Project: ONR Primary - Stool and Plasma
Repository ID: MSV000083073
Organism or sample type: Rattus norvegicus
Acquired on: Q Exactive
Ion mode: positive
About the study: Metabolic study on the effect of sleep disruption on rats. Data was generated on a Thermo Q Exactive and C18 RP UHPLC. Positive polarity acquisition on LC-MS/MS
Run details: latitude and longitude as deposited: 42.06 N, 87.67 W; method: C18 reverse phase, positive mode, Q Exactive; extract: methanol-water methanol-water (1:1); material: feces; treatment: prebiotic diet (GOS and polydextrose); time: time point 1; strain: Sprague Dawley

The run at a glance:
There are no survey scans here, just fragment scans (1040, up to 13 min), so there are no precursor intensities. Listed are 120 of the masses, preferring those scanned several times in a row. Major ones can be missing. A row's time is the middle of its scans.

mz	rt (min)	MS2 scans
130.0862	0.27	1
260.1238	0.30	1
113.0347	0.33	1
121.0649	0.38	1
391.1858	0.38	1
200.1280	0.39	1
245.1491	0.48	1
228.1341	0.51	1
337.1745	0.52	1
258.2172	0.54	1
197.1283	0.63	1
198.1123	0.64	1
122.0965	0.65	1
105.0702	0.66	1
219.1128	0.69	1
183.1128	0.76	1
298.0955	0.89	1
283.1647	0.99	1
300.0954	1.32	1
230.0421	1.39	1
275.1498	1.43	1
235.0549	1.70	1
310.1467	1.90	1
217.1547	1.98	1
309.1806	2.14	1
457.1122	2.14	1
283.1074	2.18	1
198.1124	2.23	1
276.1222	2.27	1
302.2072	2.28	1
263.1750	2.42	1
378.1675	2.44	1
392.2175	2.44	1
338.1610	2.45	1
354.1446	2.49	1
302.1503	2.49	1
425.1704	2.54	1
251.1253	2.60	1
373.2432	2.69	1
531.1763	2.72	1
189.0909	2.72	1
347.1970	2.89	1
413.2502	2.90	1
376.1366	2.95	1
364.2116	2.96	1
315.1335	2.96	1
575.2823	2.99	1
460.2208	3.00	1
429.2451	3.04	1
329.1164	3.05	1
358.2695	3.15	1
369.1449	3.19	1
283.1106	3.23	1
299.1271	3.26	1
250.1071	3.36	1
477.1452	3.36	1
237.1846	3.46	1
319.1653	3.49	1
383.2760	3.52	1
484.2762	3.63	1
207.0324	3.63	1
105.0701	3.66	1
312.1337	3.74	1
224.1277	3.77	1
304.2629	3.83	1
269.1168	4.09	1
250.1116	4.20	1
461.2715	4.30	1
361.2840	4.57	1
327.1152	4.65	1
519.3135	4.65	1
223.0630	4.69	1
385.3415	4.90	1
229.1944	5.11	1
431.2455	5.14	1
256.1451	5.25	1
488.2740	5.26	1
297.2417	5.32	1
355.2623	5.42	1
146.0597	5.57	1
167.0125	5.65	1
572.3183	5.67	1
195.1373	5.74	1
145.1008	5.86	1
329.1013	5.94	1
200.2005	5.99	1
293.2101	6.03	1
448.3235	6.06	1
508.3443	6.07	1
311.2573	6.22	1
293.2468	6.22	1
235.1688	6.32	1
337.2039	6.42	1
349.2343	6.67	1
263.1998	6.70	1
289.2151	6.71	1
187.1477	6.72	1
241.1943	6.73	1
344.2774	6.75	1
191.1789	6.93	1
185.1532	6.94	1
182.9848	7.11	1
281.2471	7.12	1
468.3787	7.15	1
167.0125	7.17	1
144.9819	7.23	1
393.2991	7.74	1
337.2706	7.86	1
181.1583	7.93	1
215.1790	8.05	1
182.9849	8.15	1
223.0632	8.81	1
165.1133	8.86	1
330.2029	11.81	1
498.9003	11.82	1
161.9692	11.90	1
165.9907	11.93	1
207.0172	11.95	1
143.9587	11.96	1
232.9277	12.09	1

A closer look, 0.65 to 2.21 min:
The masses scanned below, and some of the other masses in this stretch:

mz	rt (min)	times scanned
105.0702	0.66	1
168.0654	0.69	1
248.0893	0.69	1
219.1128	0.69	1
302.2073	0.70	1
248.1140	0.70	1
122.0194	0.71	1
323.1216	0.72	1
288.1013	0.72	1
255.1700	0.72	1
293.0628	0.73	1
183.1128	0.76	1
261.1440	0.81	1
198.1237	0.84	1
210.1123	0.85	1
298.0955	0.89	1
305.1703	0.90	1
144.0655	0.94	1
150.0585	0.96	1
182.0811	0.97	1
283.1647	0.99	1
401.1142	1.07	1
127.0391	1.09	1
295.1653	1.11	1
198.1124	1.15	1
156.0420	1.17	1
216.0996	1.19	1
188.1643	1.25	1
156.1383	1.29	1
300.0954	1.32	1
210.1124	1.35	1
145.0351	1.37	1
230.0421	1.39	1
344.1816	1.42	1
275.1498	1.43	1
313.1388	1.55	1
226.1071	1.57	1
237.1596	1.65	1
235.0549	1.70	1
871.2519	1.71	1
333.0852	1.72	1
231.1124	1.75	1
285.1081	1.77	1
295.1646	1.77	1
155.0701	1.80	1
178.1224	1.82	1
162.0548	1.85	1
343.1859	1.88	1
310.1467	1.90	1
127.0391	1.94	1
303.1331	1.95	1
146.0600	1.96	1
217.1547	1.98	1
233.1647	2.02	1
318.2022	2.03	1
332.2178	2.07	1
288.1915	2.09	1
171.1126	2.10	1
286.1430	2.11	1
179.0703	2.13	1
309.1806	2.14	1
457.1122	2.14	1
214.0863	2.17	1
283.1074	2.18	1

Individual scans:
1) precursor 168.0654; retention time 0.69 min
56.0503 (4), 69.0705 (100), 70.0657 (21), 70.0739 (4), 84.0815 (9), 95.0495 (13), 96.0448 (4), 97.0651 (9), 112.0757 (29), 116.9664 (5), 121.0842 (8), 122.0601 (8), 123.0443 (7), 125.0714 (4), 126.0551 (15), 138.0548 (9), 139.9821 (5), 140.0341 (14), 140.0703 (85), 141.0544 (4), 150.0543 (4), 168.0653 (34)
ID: The ion is C8H10NO3+.
Peaks:
56.0503 C3H6N+
69.0705 C5H9+ loss of C3HNO3
70.0657 C4H8N+ loss of C4H2O3
84.0815 C5H10N+ loss of C3O3
95.0495 C6H7O+ loss of C2H3NO2
97.0651 C6H9O+ loss of C2HNO2
112.0757 C6H10NO+ loss of C2O2
122.0601 C7H8NO+ loss of CH2O2
123.0443 C7H7O2+ loss of CH3NO
126.0551 C6H8NO2+ loss of C2H2O
138.0548 C7H8NO2+ loss of CH2O
140.0341 C6H6NO3+ loss of C2H4
140.0703 C7H10NO2+ loss of CO
150.0543 C8H8NO2+ loss of H2O
168.0653 C8H10NO3+ (precursor)

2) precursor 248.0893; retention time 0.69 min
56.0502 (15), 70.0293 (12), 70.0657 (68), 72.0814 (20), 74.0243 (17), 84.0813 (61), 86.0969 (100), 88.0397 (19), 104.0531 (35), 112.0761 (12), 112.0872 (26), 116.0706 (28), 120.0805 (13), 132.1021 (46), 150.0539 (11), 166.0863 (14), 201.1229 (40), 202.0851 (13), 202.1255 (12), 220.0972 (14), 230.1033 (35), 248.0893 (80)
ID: Best ion formula, uncertain: C11H15NNaO4+.
Peaks:
56.0502 C3H6N+
70.0293 C3H4NO+
70.0657 C4H8N+
72.0814 C4H10N+
74.0243 C2H4NO2+
84.0813 C5H10N+
86.0969 C5H12N+
88.0397 C3H6NO2+
112.0761 C6H10NO+
116.0706 C5H10NO2+
120.0805 C8H10N+
166.0863 C9H12NO2+ loss of C2H3NaO2
248.0893 C11H15NNaO4+ (precursor)

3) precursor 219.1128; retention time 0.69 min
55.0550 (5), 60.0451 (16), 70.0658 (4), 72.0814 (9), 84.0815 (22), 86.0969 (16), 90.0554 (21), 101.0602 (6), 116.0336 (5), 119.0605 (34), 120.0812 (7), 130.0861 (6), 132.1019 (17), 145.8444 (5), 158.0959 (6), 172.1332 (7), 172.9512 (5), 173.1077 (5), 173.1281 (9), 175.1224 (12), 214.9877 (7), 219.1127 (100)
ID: Best ion formula, uncertain: C12H15N2O2+.
Peaks:
55.0550 C4H7+
60.0451 C2H6NO+
70.0658 C4H8N+
72.0814 C4H10N+
84.0815 C5H10N+
90.0554 C3H8NO2+
101.0602 C5H9O2+
119.0605 C7H7N2+
120.0812 C8H10N+ loss of C4H5NO2
130.0861 C6H12NO2+ loss of C6H3N
158.0959 C11H12N+ loss of CH3NO2
173.1077 C11H13N2+ loss of CH2O2
175.1224 C11H15N2+ loss of CO2
219.1127 C12H15N2O2+ (precursor)

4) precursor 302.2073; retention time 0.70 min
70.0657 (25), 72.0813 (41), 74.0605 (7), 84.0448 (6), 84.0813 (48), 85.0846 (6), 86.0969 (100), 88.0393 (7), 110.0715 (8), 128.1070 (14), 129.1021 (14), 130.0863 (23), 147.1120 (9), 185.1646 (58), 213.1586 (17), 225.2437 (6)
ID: C14H28N3O4+; most likely C14H27N3O4 as [M+H]+. No structure assigned.
Peaks:
70.0657 C4H8N+
72.0813 C4H10N+
74.0605 C3H8NO+
84.0448 C4H6NO+
84.0813 C5H10N+
86.0969 C5H12N+
88.0393 C3H6NO2+
110.0715 C5H8N3+
128.1070 C7H14NO+
129.1021 C6H13N2O+
130.0863 C6H12NO2+
147.1120 C6H15N2O2+
185.1646 C10H21N2O+

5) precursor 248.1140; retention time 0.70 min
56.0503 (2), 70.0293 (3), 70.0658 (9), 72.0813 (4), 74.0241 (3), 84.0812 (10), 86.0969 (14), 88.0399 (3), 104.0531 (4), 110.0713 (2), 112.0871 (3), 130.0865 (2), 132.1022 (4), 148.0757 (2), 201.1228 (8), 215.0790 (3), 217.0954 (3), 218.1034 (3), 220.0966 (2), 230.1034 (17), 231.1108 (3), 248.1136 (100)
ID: Ion C11H14N5O2+; neutral C11H13N5O2, RDBE 8; structure open.
Peaks:
56.0503 C3H6N+
70.0293 C3H4NO+
70.0658 C4H8N+
72.0813 C4H10N+
74.0241 C2H4NO2+
84.0812 C5H10N+
88.0399 C3H6NO2+
110.0713 C5H8N3+
112.0871 C5H10N3+
148.0757 C9H10NO+
217.0954 C10H11N5O+•
218.1034 C10H12N5O+ loss of CH2O
220.0966 C10H12N4O2+•
230.1034 C11H12N5O+ loss of H2O
231.1108 C11H13N5O+•
248.1136 C11H14N5O2+ (precursor)

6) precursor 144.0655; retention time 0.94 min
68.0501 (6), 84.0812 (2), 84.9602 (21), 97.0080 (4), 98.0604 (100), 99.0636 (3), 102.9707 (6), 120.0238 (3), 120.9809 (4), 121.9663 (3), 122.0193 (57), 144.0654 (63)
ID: Best ion formula, uncertain: C6H10NO3+. Another ion of the same compound would help confirm this.

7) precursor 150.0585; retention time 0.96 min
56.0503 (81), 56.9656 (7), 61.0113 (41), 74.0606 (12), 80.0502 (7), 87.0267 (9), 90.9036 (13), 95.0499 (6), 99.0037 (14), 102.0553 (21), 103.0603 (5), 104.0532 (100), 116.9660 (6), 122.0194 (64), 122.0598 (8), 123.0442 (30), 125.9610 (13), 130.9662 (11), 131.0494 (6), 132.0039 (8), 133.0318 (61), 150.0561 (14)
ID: Likely Methionine, CSCCC(N)C(=O)O (C5H11NO2S, [M+H]+). Class: Carboxylic acids and derivatives.
Peaks:
56.0503 C3H6N+ loss of C2H6O2S
61.0113 C2H5S+ loss of C3H7NO2
74.0606 C3H8NO+ loss of C2H4OS
80.0502 C5H6N+
87.0267 C4H7S+ loss of CH5NO2
102.0553 C4H8NO2+ loss of CH4S
104.0532 C4H10NS+ loss of CH2O2
133.0318 C5H9O2S+ loss of NH3
Possible structures for C5H11NO2S [M+H]+ (probability):
Methionine, CSCCC(N)C(=O)O, p=0.89
something else, p=0.11

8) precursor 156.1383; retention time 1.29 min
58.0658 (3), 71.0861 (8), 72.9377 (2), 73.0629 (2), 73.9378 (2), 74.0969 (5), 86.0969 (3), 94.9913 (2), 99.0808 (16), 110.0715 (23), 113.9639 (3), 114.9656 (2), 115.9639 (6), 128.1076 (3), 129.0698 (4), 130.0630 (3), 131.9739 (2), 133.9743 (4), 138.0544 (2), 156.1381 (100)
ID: Best ion formula, uncertain: C9H18NO+.

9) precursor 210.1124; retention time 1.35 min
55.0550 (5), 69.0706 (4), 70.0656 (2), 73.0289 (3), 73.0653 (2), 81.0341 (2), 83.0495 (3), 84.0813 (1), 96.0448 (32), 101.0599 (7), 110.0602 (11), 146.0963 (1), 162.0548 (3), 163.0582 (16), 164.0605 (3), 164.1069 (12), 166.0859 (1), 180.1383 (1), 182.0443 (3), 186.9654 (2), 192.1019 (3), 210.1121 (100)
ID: The ion is C11H16NO3+.
Peaks:
55.0550 C4H7+
69.0706 C5H9+
70.0656 C4H8N+
73.0289 C3H5O2+
73.0653 C4H9O+
81.0341 C5H5O+
83.0495 C5H7O+
96.0448 C5H6NO+
101.0599 C5H9O2+
110.0602 C6H8NO+
162.0548 C9H8NO2+
164.1069 C10H14NO+ loss of CH2O2
192.1019 C11H14NO2+ loss of H2O
210.1121 C11H16NO3+ (precursor)

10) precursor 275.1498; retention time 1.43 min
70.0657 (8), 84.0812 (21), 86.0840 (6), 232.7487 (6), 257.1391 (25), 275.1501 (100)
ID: Ion C14H19N4O2+; neutral C14H18N4O2, RDBE 8; structure open.
Peaks:
70.0657 C4H8N+
84.0812 C5H10N+
257.1391 C14H17N4O+ loss of H2O
275.1501 C14H19N4O2+ (precursor)

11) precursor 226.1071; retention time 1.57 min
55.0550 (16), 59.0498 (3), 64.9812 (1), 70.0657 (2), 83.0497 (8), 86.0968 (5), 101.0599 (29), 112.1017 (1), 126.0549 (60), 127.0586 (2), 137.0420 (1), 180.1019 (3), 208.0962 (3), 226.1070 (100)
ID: C11H16NO4+; most likely C11H15NO4 as [M+H]+. No structure assigned.
Peaks:
55.0550 C4H7+
59.0498 C3H7O+
83.0497 C5H7O+
86.0968 C5H12N+
101.0599 C5H9O2+
126.0549 C6H8NO2+
180.1019 C10H14NO2+ loss of CH2O2
208.0962 C11H14NO3+ loss of H2O
226.1070 C11H16NO4+ (precursor)
Possible structures for C11H15NO4 [M+H]+ (probability):
5-(3-hydroxy-2-methyl-4-oxo-1-pyridinyl)pentanoic acid, Cc1c(O)c(=O)ccn1CCCCC(=O)O, p=0.17
Cc1cc(O)cc(=O)n1CCCCC(=O)O (in silico), p=0.06
something else, p=0.77

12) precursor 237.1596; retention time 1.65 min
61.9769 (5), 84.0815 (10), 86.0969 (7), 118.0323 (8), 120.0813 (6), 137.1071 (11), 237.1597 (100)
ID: The ion is C13H21N2O2+.
Peaks:
84.0815 C5H10N+
86.0969 C5H12N+
120.0813 C8H10N+
137.1071 C8H13N2+
237.1597 C13H21N2O2+ (precursor)

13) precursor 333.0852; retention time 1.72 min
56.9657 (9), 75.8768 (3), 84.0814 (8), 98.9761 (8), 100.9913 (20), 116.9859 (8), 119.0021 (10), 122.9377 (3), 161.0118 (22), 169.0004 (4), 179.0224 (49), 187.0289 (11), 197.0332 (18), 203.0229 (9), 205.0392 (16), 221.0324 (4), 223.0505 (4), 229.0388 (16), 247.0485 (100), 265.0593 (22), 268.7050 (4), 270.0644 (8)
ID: Mass differences fit C6H10O4 to 187.0289. By mass alone: 84.0814 C5H10N+.

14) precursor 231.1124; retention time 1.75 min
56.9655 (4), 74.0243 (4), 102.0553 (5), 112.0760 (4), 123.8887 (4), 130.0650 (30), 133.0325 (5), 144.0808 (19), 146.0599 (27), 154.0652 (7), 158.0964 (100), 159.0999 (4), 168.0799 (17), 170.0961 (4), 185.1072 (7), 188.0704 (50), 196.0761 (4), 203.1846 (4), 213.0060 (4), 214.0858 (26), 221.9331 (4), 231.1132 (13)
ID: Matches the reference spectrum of Tetrahydroharman-3-carboxylic acid. Formula C13H14N2O2, ion [M+H]+, structure CC1NC(C(=O)O)Cc2c1[nH]c1ccccc21. (Alkaloids and derivatives / Harmala alkaloids).
Peaks:
74.0243 C2H4NO2+
102.0553 C4H8NO2+
130.0650 C9H8N+ indolylmethyl (quinolinium)
144.0808 C10H10N+ loss of C3H5NO2
146.0599 C9H8NO+ loss of C4H7NO
154.0652 C11H8N+ loss of C2H7NO2
158.0964 C11H12N+ loss of C2H3NO2
170.0961 C12H12N+ loss of CH3NO2
185.1072 C12H13N2+ loss of CH2O2
188.0704 C11H10NO2+ loss of C2H5N
196.0761 C13H10NO+ loss of H2O + NH3
214.0858 C13H12NO2+ loss of NH3
231.1132 C13H15N2O2+ (precursor)

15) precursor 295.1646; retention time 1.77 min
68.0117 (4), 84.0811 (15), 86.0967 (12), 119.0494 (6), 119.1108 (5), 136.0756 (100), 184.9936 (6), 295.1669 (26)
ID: [M+H]+ of C15H22N2O4: H-Tyr-Ile-OH, CCC(C)C(NC(=O)C(N)Cc1ccc(O)cc1)C(=O)O, or an isomer much like it. Class: Carboxylic acids and derivatives.
Peaks:
84.0811 C5H10N+
86.0967 C5H12N+
119.0494 C8H7O+
136.0756 C8H10NO+
295.1669 C15H23N2O4+ (precursor)
Possible structures for C15H22N2O4 [M+H]+ (probability):
H-Tyr-Ile-OH, CCC(C)C(NC(=O)C(N)Cc1ccc(O)cc1)C(=O)O, p=0.11
H-Tyr-Leu-OH, CC(C)CC(NC(=O)C(N)Cc1ccc(O)cc1)C(=O)O, p=0.09
something else, p=0.80

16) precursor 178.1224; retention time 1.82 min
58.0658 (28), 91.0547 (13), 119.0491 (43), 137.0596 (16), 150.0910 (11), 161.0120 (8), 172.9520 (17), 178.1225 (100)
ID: The ion is C11H16NO+.
Peaks:
58.0658 C3H8N+
91.0547 C7H7+ loss of C4H9NO
119.0491 C8H7O+ loss of C3H9N
150.0910 C9H12NO+ loss of C2H4
178.1225 C11H16NO+ (precursor)
Possible structures for C11H16NO [M]+ (probability):
(2-formylphenyl)methyl-trimethylazanium, C[N+](C)(C)Cc1ccccc1C=O, p=0.23
trimethyl(phenacyl)azanium, C[N+](C)(C)CC(=O)c1ccccc1, p=0.14
(3-formylphenyl)methyl-trimethylazanium, C[N+](C)(C)Cc1cccc(C=O)c1, p=0.11
(4-formylphenyl)methyl-trimethylazanium, C[N+](C)(C)Cc1ccc(C=O)cc1, p=0.05
something else, p=0.47

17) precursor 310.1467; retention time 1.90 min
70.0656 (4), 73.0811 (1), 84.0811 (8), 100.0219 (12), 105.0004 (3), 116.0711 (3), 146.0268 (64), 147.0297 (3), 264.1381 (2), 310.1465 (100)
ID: Formula only (level 4): C16H23NO3S, [M+H]+.
Peaks:
70.0656 C4H8N+
84.0811 C5H10N+
100.0219 C4H6NS+
105.0004 C3H5O2S+
116.0711 C5H10NO2+
146.0268 C5H8NO2S+
310.1465 C16H24NO3S+ (precursor)

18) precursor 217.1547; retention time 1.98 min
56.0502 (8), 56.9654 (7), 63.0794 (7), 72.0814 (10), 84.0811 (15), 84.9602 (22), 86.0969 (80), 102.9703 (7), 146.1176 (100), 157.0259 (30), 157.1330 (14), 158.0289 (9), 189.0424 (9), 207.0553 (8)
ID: C10H21N2O3+; most likely C10H20N2O3 as [M+H]+. No structure assigned. Class: Carboxylic acids and derivatives.
Peaks:
56.0502 C3H6N+
72.0814 C4H10N+
84.0811 C5H10N+
86.0969 C5H12N+
146.1176 C7H16NO2+ loss of C3H5NO
157.1330 C8H17N2O+ loss of C2H4O2

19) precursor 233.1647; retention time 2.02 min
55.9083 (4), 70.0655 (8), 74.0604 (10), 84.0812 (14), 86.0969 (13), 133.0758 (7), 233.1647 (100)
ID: C14H21N2O+; most likely C14H20N2O as [M+H]+. No structure assigned.
Peaks:
70.0655 C4H8N+
74.0604 C3H8NO+
84.0812 C5H10N+
86.0969 C5H12N+
133.0758 C8H9N2+
233.1647 C14H21N2O+ (precursor)
Possible structures for C14H20N2O [M+H]+ (probability):
Cc1cccc(C)c1NC(=O)C1CCCCN1, p=0.11
Pyrrocaine, Cc1cccc(C)c1NC(=O)CN1CCCC1, p=0.04
something else, p=0.85

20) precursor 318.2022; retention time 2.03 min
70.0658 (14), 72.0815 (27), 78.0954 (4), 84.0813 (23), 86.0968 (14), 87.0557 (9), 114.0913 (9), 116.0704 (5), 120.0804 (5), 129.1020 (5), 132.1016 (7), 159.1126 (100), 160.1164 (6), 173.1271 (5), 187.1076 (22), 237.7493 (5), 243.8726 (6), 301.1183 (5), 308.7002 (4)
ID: C14H28N3O5+; most likely C14H27N3O5 as [M+H]+. No structure assigned. Class: Carboxylic acids and derivatives.
Peaks:
70.0658 C4H8N+
72.0815 C4H10N+
84.0813 C5H10N+
86.0968 C5H12N+
87.0557 C3H7N2O+
114.0913 C6H12NO+
116.0704 C5H10NO2+
120.0804 C8H10N+
129.1020 C6H13N2O+
132.1016 C6H14NO2+
159.1126 C7H15N2O2+
187.1076 C8H15N2O3+
Possible structures for C14H27N3O5 [M+H]+ (probability):
Ser-Val-Leu, CC(C)CC(NC(=O)C(NC(=O)C(N)CO)C(C)C)C(=O)O, p=0.14
Ser-Val-Ile, CCC(C)C(NC(=O)C(NC(=O)C(N)CO)C(C)C)C(=O)O, p=0.12
something else, p=0.74

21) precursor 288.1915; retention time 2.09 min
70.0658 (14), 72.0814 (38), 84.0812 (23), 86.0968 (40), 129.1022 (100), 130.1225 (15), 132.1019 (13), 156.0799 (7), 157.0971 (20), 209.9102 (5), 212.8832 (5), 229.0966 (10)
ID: C13H26N3O4+; most likely C13H25N3O4 as [M+H]+. No structure assigned.
Peaks:
70.0658 C4H8N+
72.0814 C4H10N+
84.0812 C5H10N+
86.0968 C5H12N+
129.1022 C6H13N2O+
130.1225 C7H16NO+
132.1019 C6H14NO2+
156.0799 C11H10N+
157.0971 C7H13N2O2+
Possible structures for C13H25N3O4 [M+H]+ (probability):
Gly-Ile-Val, CCC(C)C(NC(=O)CN)C(=O)NC(C(=O)O)C(C)C, p=0.07
Gly-Val-Ile, CCC(C)C(NC(=O)C(NC(=O)CN)C(C)C)C(=O)O, p=0.06
something else, p=0.87

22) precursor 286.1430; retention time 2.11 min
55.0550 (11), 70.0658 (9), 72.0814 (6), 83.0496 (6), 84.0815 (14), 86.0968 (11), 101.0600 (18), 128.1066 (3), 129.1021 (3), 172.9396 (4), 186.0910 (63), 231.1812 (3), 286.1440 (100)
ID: The ion is C17H20NO3+.
Peaks:
55.0550 C4H7+
70.0658 C4H8N+
72.0814 C4H10N+
83.0496 C5H7O+
84.0815 C5H10N+
86.0968 C5H12N+
101.0600 C5H9O2+
128.1066 C7H14NO+
186.0910 C12H12NO+
286.1440 C17H20NO3+ (precursor)

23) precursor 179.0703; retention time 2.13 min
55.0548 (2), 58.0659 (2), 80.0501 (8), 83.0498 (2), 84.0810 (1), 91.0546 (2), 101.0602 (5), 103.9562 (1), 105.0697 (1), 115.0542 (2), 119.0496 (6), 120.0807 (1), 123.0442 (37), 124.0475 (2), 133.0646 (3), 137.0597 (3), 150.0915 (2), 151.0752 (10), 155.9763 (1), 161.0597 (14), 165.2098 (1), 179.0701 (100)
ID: The ion is C10H11O3+.
Peaks:
55.0548 C4H7+
83.0498 C5H7O+ loss of C5H4O2
91.0546 C7H7+ loss of C3H4O3
115.0542 C9H7+ loss of CH2O2 + H2O
119.0496 C8H7O+ loss of C2H4O2
123.0442 C7H7O2+ loss of C3H4O
133.0646 C9H9O+ loss of CH2O2
137.0597 C8H9O2+ loss of C2H2O
151.0752 C9H11O2+ loss of CO
161.0597 C10H9O2+ loss of H2O
179.0701 C10H11O3+ (precursor)

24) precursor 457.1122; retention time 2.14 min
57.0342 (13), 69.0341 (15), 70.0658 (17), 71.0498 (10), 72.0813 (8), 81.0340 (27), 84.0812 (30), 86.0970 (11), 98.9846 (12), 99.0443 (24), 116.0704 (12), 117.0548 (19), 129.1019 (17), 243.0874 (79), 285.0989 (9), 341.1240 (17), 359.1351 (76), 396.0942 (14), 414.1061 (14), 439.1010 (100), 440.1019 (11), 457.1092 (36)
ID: flavin mononucleotide, C17H21N4O9P, [M+H]+, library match (level 2). SMILES Cc1cc2nc3c(=O)[nH]c(=O)nc-3n(CC(O)C(O)C(O)COP(=O)(O)O)c2cc1C Isomers are not excluded.
Peaks:
57.0342 C3H5O+
69.0341 C4H5O+
70.0658 C4H8N+
71.0498 C4H7O+
72.0813 C4H10N+
81.0340 C5H5O+
84.0812 C5H10N+
99.0443 C5H7O2+
116.0704 C5H10NO2+
117.0548 C5H9O3+
359.1351 C17H19N4O5+ loss of H3PO4
396.0942 C16H19N3O7P+ loss of CH3NO2
414.1061 C16H21N3O8P+ loss of HNCO
439.1010 C17H20N4O8P+ loss of H2O
457.1092 C17H22N4O9P+ (precursor)

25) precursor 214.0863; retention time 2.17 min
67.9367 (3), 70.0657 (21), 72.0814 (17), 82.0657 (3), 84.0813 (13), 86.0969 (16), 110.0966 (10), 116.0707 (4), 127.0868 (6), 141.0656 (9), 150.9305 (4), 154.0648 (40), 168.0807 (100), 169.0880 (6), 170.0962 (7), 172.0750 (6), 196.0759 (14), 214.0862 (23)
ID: The ion is C13H12NO2+.
Peaks:
154.0648 C11H8N+ loss of C2H4O2
168.0807 C12H10N+ loss of CH2O2
170.0962 C12H12N+ loss of CO2
172.0750 C11H10NO+ loss of C2H2O
196.0759 C13H10NO+ loss of H2O
214.0862 C13H12NO2+ (precursor)

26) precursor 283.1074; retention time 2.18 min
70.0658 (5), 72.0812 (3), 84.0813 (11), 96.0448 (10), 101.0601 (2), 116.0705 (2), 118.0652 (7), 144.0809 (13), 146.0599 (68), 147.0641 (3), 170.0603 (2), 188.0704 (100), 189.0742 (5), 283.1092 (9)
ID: The ion is C16H15N2O3+.
Peaks:
70.0658 C4H8N+
96.0448 C5H6NO+
118.0652 C8H8N+
144.0809 C10H10N+
146.0599 C9H8NO+
188.0704 C11H10NO2+ loss of C5H5NO
283.1092 C16H15N2O3+ (precursor)
Possible structures for C16H15N2O3 [M]+ (probability):
O=C(O)C(Cc1c[nH]c2ccccc12)[n+]1cccc(O)c1 (in silico), p=0.23
something else, p=0.77

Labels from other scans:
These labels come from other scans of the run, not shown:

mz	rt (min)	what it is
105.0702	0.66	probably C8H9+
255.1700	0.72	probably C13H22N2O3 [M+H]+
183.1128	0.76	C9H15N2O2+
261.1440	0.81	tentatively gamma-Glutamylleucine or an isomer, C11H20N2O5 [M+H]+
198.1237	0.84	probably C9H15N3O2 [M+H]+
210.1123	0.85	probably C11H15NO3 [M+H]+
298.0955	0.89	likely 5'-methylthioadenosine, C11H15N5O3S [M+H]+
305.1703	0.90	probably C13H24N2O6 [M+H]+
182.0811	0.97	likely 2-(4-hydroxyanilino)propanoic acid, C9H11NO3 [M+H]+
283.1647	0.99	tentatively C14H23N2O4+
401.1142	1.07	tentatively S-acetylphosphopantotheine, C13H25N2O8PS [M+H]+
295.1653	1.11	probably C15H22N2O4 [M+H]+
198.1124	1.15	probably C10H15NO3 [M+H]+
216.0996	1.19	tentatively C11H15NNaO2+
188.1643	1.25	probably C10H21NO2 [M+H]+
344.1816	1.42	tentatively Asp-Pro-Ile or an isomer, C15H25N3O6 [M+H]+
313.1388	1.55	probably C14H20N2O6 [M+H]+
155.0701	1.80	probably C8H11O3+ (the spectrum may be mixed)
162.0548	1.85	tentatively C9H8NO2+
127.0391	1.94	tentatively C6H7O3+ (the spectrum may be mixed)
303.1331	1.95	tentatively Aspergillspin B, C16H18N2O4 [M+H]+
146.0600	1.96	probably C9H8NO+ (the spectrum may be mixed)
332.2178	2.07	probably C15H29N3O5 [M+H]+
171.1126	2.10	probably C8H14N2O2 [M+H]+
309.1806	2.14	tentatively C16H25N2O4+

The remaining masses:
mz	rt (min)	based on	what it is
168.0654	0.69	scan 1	C8H10NO3+
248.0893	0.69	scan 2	tentatively C11H15NNaO4+
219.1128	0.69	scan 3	tentatively C12H15N2O2+
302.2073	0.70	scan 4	probably C14H27N3O4 [M+H]+
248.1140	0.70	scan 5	C11H14N5O2+
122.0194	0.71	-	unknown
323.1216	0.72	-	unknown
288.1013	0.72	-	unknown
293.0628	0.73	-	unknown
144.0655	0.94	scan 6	tentatively C6H10NO3+
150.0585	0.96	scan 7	likely Methionine, C5H11NO2S [M+H]+
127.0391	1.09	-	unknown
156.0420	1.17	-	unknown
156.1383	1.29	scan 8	tentatively C9H18NO+
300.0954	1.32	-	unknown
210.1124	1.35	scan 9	C11H16NO3+
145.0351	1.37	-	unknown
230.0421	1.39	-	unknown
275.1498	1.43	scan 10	C14H19N4O2+
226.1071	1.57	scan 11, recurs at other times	probably C11H15NO4 [M+H]+ (perhaps background, or a peak's tail)
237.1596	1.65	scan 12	C13H21N2O2+
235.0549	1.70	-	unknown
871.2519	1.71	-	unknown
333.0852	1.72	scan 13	unknown
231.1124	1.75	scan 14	putatively Tetrahydroharman-3-carboxylic acid, C13H14N2O2 [M+H]+
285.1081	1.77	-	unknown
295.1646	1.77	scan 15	H-Tyr-Ile-OH or an isomer, C15H22N2O4 [M+H]+
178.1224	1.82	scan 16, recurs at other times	C11H16NO+ (perhaps background, or a peak's tail)
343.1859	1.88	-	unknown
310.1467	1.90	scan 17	probably C16H23NO3S [M+H]+
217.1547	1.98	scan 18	probably C10H20N2O3 [M+H]+
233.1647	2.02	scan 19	probably C14H20N2O [M+H]+
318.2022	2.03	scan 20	probably C14H27N3O5 [M+H]+
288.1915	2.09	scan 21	probably C13H25N3O4 [M+H]+
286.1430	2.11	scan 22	C17H20NO3+
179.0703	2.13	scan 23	C10H11O3+
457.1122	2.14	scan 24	putatively flavin mononucleotide, C17H21N4O9P [M+H]+
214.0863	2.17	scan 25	C13H12NO2+
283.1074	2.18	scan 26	C16H15N2O3+